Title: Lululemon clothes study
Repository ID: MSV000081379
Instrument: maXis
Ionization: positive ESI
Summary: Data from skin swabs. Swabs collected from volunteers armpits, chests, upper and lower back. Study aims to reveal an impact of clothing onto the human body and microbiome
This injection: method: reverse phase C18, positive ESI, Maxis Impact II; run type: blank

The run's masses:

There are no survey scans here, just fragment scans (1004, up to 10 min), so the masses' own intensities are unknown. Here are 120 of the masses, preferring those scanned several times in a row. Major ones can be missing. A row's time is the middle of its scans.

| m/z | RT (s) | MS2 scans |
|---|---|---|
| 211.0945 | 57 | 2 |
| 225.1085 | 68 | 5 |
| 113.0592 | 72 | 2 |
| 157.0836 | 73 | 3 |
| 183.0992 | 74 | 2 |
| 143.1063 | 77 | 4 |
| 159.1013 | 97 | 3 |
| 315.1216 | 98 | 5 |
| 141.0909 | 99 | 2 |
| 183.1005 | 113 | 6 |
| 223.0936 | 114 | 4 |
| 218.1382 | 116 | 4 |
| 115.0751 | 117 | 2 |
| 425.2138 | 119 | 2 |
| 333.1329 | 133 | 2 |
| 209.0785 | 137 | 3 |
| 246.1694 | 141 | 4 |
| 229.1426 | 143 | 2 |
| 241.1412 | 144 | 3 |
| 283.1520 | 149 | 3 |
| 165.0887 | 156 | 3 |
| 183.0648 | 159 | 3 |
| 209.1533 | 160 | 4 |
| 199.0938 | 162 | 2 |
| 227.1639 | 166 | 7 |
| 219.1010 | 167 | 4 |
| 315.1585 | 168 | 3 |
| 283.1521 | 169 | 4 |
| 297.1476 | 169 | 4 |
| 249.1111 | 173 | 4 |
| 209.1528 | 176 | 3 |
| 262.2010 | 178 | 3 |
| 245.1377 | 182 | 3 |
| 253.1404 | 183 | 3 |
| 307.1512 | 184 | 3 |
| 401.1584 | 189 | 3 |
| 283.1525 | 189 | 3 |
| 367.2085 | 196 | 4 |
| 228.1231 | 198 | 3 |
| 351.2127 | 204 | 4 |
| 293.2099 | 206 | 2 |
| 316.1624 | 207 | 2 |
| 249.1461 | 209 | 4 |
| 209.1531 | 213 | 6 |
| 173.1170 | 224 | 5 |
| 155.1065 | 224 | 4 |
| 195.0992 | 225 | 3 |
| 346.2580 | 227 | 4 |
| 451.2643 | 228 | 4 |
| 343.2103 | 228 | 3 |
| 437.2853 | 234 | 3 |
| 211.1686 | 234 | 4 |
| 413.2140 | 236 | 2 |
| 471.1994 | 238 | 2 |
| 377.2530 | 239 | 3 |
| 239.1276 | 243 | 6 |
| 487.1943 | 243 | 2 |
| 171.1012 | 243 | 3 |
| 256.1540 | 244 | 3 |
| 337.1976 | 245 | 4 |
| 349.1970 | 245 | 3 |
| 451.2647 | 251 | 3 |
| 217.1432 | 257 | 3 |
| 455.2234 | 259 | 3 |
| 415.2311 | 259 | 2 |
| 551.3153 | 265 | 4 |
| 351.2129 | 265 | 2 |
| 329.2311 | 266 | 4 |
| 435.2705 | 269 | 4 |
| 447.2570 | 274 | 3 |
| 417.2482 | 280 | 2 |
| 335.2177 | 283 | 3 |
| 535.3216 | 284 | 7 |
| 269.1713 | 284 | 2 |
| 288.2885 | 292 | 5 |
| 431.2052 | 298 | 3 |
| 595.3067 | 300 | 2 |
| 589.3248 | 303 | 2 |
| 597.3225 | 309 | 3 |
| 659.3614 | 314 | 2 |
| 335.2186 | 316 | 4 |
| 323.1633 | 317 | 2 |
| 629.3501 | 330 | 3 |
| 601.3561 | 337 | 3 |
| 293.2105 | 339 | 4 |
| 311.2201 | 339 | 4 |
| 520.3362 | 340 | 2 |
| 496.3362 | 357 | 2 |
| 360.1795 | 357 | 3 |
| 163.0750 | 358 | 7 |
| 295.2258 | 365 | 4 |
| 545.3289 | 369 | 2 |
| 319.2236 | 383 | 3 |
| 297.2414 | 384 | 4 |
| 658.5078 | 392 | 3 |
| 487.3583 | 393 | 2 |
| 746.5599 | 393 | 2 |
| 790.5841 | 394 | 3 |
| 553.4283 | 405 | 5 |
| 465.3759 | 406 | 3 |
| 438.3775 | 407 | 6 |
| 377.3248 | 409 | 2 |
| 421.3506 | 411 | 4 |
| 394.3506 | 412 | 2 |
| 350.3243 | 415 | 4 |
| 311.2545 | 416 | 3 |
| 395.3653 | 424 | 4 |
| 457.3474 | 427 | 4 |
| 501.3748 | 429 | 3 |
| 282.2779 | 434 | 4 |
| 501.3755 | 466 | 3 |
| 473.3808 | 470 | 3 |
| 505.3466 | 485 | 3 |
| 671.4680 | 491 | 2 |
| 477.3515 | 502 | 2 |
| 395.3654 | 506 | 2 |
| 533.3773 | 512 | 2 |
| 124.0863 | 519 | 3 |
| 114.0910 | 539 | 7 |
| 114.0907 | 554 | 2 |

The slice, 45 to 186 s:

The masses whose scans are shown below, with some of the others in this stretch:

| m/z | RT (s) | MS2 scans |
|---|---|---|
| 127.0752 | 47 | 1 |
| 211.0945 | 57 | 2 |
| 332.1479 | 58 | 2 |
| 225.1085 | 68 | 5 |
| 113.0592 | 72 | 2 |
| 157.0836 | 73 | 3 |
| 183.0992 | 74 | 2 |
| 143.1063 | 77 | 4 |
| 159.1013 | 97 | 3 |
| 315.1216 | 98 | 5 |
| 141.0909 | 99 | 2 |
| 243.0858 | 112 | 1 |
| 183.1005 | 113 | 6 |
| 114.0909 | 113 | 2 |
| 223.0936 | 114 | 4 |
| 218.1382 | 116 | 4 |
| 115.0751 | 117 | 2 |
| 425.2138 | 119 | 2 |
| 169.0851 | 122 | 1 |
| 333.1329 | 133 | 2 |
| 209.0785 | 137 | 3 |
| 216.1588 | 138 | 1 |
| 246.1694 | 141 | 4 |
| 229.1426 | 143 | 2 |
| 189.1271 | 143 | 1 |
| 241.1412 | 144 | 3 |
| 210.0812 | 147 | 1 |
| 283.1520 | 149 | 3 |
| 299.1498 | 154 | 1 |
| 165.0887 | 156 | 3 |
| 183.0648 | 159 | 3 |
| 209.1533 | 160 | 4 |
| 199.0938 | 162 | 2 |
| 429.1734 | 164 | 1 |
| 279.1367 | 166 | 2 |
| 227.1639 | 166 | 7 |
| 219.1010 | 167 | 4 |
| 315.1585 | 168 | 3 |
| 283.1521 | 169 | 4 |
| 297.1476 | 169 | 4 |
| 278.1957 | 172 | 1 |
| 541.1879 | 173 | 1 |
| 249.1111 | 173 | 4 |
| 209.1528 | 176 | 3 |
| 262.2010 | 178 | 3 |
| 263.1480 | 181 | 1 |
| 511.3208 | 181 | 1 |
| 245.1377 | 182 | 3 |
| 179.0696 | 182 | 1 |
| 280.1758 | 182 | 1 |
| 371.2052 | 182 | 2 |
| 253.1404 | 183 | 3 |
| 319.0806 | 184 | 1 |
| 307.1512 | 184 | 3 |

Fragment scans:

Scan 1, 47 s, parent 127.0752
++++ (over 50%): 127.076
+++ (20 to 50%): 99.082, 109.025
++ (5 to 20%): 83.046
Ion C7H11O2+, likely [M+H]+ of C7H10O2; structure open.

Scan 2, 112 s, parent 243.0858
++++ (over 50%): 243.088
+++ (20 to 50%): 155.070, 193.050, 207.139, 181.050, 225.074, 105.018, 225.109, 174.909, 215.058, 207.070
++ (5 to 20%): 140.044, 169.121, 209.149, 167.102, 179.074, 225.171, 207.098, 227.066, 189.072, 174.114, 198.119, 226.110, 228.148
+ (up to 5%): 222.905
Ion formula probably C11H15O6+.

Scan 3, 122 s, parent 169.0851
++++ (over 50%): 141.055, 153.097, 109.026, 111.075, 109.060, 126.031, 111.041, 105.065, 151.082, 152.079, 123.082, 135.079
Ion formula probably C9H13O3+.

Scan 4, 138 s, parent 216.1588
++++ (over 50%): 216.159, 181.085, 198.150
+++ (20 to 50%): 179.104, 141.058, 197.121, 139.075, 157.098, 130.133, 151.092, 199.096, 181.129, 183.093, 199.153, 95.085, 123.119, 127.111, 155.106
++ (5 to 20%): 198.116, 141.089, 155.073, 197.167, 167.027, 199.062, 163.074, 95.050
Ion formula probably C11H22NO3+. Some main peaks are unassigned, so the spectrum may be mixed.

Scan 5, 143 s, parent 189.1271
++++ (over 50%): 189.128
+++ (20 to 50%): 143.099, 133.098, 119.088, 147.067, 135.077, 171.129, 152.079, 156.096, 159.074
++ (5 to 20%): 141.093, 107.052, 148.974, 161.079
Ion formula probably C13H17O+. Another ion of the same compound would help confirm this. Some main peaks are unassigned, so the spectrum may be mixed.

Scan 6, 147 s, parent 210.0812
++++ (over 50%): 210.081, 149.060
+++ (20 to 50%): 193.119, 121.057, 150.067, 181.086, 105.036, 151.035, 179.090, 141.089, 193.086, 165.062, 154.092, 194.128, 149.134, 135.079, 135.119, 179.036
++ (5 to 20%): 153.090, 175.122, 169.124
Ion formula probably C9H14NaO4+. What was isolated is the M+1 isotope of that ion.

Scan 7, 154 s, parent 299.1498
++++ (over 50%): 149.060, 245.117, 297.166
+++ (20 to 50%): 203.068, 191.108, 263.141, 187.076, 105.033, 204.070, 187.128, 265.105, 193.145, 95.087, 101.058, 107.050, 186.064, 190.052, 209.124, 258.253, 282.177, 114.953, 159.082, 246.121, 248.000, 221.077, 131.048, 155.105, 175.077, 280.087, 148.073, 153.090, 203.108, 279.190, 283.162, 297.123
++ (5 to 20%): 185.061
Losses from the precursor: 3 H2O to 245.117, C6H10O4 to 153.090. Fragments with one fitting formula: 95.087 C7H11+. No formula scored well. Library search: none.

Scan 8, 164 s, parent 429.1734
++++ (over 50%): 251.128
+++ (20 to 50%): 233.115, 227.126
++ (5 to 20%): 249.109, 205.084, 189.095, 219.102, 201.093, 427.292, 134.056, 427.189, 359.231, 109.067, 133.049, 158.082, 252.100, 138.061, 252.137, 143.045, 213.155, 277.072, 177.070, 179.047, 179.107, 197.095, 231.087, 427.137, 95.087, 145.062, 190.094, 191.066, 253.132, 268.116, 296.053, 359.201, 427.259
Losses from the precursor: C6H12O6 to 249.109. Fragments with one fitting formula: 109.067 C7H9O+, 95.087 C7H11+. No formula scored well. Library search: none.

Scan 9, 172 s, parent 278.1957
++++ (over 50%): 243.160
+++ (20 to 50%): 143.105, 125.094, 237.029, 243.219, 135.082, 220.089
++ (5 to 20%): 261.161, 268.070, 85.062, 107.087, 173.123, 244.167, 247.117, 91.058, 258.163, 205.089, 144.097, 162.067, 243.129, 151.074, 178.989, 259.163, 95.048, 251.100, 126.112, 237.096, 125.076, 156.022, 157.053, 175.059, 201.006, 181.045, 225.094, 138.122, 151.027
Losses from the precursor: H2O + NH3 to 243.160. Fragments with one fitting formula: 107.087 C8H11+. No formula scored well. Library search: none.

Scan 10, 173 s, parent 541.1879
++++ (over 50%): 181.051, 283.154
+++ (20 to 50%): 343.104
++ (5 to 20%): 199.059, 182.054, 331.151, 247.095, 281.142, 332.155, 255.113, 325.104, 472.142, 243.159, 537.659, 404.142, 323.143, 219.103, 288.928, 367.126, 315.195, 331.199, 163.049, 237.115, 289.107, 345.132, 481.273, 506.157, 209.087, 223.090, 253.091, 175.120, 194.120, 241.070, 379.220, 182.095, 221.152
Formula candidates: C20H33N2O15+ 0.11. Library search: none.

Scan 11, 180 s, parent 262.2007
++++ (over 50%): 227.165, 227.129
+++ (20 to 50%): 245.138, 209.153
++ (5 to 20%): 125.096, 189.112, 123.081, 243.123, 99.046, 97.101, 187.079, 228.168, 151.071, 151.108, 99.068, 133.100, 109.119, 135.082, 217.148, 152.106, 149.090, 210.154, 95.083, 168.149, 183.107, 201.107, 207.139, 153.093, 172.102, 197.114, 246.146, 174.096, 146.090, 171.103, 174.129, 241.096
Ion C13H28NO4+, likely [M+NH4]+ of C13H24O4; structure open. This scan alone may not settle the call.
Annotated peaks:
  97.101 C7H13+
  99.046 C5H7O2+
  123.081 C8H11O+
  125.096 C8H13O+
  133.100 C10H13+
  135.082 C9H11O+
  174.129 C12H16N+
  189.112 C9H17O4+ (loss of C4H11N)
  209.153 C13H21O2+ (loss of 2 H2O + NH3)
  227.165 C13H23O3+ (loss of H2O + NH3)
Chance of each structure for C13H24O4 [M+NH4]+:
  Brassylic acid, O=C(O)CCCCCCCCCCCC(=O)O, p=17%
  none of these, p=83%

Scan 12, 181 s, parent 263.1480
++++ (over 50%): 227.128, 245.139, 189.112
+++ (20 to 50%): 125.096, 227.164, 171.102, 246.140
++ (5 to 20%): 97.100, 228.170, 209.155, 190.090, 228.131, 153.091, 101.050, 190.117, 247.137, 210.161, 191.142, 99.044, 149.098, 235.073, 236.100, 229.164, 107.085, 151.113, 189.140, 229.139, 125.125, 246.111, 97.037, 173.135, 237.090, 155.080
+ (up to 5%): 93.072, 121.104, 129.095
Tentatively the lipid MG 9:1;O2 (C12H22O6, [M+H]+).
Annotated peaks:
  97.100 C7H13+
  99.044 C5H7O2+
  107.085 C8H11+
  125.096 C8H13O+
  149.098 C10H13O+
  151.113 C10H15O+
  153.091 C9H13O2+
  171.102 C9H15O3+ (loss of C3H8O3)
  189.112 C9H17O4+ (loss of C3H6O2)
  227.128 C12H19O4+ (loss of 2 H2O)
  245.139 C12H21O5+ (loss of H2O)

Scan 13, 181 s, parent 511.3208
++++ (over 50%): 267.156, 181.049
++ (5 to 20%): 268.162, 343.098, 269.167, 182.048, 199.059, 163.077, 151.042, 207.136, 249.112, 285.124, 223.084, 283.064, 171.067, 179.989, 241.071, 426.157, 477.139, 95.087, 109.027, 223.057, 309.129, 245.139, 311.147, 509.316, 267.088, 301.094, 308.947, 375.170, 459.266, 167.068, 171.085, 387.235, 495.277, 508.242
Appears at about the same time as scan 11, and the two masses fit one molecule, C13H24O4, as [M+NH4]+ there and [2M+Na]+ here. That would make the ion C26H48NaO8+.
Annotated peaks:
  95.087 C7H11+
  163.077 C10H11O2+
  167.068 C7H12NaO3+
  223.057 C9H12NaO5+
  223.084 C8H15O7+
  267.156 C13H24NaO4+
  309.129 C14H22NaO6+
  311.147 C14H24NaO6+

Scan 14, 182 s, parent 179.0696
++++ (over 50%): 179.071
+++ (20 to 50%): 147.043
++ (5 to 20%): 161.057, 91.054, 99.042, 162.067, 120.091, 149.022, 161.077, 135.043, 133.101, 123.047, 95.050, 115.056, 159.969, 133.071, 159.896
Ion C10H11O3+, likely [M+H]+ of C10H10O3; structure open.
Annotated peaks:
  91.054 C7H7+ (loss of C3H4O3)
  95.050 C6H7O+ (loss of C4H4O2)
  99.042 C5H7O2+ (loss of C5H4O)
  115.056 C9H7+ (loss of CH2O2 + H2O)
  135.043 C8H7O2+ (loss of C2H4O)
  147.043 C9H7O2+ (loss of CH4O)
  149.022 C8H5O3+ (loss of C2H6)
  179.071 C10H11O3+ precursor
Chance of each structure for C10H10O3 [M+H]+:
  Coniferyl aldehyde, COc1cc(C=CC=O)ccc1O, p=44%
  2-methoxy-6-prop-2-enylcyclohexa-2,5-diene-1,4-dione, C=CCC1=CC(=O)C=C(OC)C1=O, p=6%
  2-methoxy-5-prop-2-enylcyclohexa-2,5-diene-1,4-dione, C=CCC1=CC(=O)C(OC)=CC1=O, p=3%
  none of these, p=47%

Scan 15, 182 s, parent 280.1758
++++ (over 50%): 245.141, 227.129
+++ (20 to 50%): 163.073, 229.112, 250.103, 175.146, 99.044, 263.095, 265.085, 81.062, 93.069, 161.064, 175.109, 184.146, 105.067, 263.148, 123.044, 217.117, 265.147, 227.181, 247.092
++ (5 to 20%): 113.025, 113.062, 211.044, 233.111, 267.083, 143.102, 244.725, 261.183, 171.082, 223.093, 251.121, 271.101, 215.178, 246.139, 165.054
Comes out with scan 12, and the two masses fit one molecule, C12H22O6, as [M+H]+ there and [M+NH4]+ here. That would make the ion C12H26NO6+.

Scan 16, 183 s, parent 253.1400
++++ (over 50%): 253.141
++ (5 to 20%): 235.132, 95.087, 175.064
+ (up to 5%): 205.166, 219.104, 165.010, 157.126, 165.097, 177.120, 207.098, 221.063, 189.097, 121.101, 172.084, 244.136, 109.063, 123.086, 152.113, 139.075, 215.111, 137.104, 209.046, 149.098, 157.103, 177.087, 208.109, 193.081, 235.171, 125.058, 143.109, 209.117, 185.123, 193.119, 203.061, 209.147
Ion formula probably C12H22NaO4+. This scan alone may not settle the call.

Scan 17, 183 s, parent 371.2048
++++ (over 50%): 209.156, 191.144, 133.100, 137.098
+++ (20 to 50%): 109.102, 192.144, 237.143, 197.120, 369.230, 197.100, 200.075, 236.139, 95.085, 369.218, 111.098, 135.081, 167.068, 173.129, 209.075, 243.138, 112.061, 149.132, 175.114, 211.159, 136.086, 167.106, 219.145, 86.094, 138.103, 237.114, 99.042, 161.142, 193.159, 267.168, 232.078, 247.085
Ion formula probably C19H31O7+.
Annotated peaks:
  95.085 C7H11+
  99.042 C5H7O2+
  109.102 C8H13+
  133.100 C10H13+
  135.081 C9H11O+
  149.132 C11H17+
  167.068 C9H11O3+
  167.106 C10H15O2+
  191.144 C13H19O+
  193.159 C13H21O+
  197.100 C7H17O6+
  197.120 C11H17O3+
  209.156 C13H21O2+
  237.114 C13H17O4+
  243.138 C16H19O2+

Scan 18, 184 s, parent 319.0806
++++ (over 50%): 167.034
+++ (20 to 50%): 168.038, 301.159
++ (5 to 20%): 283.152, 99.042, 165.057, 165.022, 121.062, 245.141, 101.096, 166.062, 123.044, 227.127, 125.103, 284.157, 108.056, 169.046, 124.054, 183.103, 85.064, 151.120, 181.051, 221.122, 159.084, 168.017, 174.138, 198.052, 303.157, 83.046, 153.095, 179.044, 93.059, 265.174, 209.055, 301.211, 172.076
Ion formula probably C16H15O7+. This scan alone may not settle the call.

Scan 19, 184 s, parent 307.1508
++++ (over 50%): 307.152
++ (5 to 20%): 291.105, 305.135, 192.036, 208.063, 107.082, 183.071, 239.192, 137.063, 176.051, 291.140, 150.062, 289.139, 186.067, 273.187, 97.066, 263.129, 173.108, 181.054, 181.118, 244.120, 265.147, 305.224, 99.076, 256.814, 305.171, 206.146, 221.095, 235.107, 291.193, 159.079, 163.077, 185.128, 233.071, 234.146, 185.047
Ion formula probably C17H23O5+. This scan alone may not settle the call.

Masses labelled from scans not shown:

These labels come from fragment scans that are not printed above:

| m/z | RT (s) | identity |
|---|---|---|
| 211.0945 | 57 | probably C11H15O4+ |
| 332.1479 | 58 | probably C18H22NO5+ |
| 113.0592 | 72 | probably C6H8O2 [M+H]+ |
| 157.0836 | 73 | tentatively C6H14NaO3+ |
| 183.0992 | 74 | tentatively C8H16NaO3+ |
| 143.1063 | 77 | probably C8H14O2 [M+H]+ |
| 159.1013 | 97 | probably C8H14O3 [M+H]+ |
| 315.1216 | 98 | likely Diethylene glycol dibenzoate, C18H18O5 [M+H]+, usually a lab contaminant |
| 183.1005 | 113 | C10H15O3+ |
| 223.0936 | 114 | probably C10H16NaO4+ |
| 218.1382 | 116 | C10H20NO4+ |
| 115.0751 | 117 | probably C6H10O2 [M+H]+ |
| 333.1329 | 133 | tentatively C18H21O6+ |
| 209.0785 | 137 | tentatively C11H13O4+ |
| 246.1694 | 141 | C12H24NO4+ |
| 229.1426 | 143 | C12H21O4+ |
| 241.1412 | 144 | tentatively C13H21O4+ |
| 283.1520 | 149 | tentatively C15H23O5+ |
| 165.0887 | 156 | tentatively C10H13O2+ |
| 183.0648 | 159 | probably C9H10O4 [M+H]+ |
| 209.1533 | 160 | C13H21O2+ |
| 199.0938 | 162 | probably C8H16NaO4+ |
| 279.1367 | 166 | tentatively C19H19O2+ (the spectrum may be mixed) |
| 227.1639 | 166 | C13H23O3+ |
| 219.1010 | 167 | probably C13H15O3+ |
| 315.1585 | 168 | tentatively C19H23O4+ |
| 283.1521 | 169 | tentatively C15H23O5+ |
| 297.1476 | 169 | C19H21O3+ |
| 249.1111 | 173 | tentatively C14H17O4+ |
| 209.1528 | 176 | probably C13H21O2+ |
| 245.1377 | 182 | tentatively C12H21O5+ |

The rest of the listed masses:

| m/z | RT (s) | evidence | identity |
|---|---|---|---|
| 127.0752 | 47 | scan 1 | probably C7H10O2 [M+H]+ |
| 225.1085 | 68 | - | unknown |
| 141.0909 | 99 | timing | probably [M+H-H2O]+ of the molecule that gives 159.1013 (C8H14O3) |
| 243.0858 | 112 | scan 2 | tentatively C11H15O6+ |
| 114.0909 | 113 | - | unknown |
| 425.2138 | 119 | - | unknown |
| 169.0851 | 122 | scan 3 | tentatively C9H13O3+ |
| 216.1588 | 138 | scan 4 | tentatively C11H22NO3+ (the spectrum may be mixed) |
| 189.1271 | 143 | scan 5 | tentatively C13H17O+ (the spectrum may be mixed) |
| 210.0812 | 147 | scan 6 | perhaps an isotope peak of C9H14NaO4+ |
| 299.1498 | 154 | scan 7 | unknown |
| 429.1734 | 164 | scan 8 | unknown |
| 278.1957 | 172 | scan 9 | unknown |
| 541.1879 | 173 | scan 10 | unknown |
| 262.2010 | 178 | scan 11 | probably C13H24O4 [M+NH4]+ |
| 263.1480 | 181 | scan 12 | tentatively MG 9:1;O2, C12H22O6 [M+H]+ |
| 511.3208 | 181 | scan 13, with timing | probably [2M+Na]+ of the molecule that gives 262.2010 (C13H24O4) |
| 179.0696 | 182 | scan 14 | probably C10H10O3 [M+H]+ |
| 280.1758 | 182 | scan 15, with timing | probably [M+NH4]+ of the molecule that gives 263.1480 (tentatively MG 9:1;O2) |
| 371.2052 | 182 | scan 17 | tentatively C19H31O7+ |
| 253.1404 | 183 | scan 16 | tentatively C12H22NaO4+ |
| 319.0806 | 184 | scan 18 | tentatively C16H15O7+ |
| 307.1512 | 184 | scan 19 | tentatively C17H23O5+ |

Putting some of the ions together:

- At 97 s, 2 masses probably come from one molecule, C8H14O3: 159.1013 [M+H]+ and 141.0909 [M+H-H2O]+.
- At 178 s, 2 masses probably come from one molecule, C13H24O4: 262.2010 [M+NH4]+ and 511.3208 [2M+Na]+.
- At 181 s, 2 masses probably come from one molecule, tentatively MG 9:1;O2 (C12H22O6): 263.1480 [M+H]+ and 280.1758 [M+NH4]+.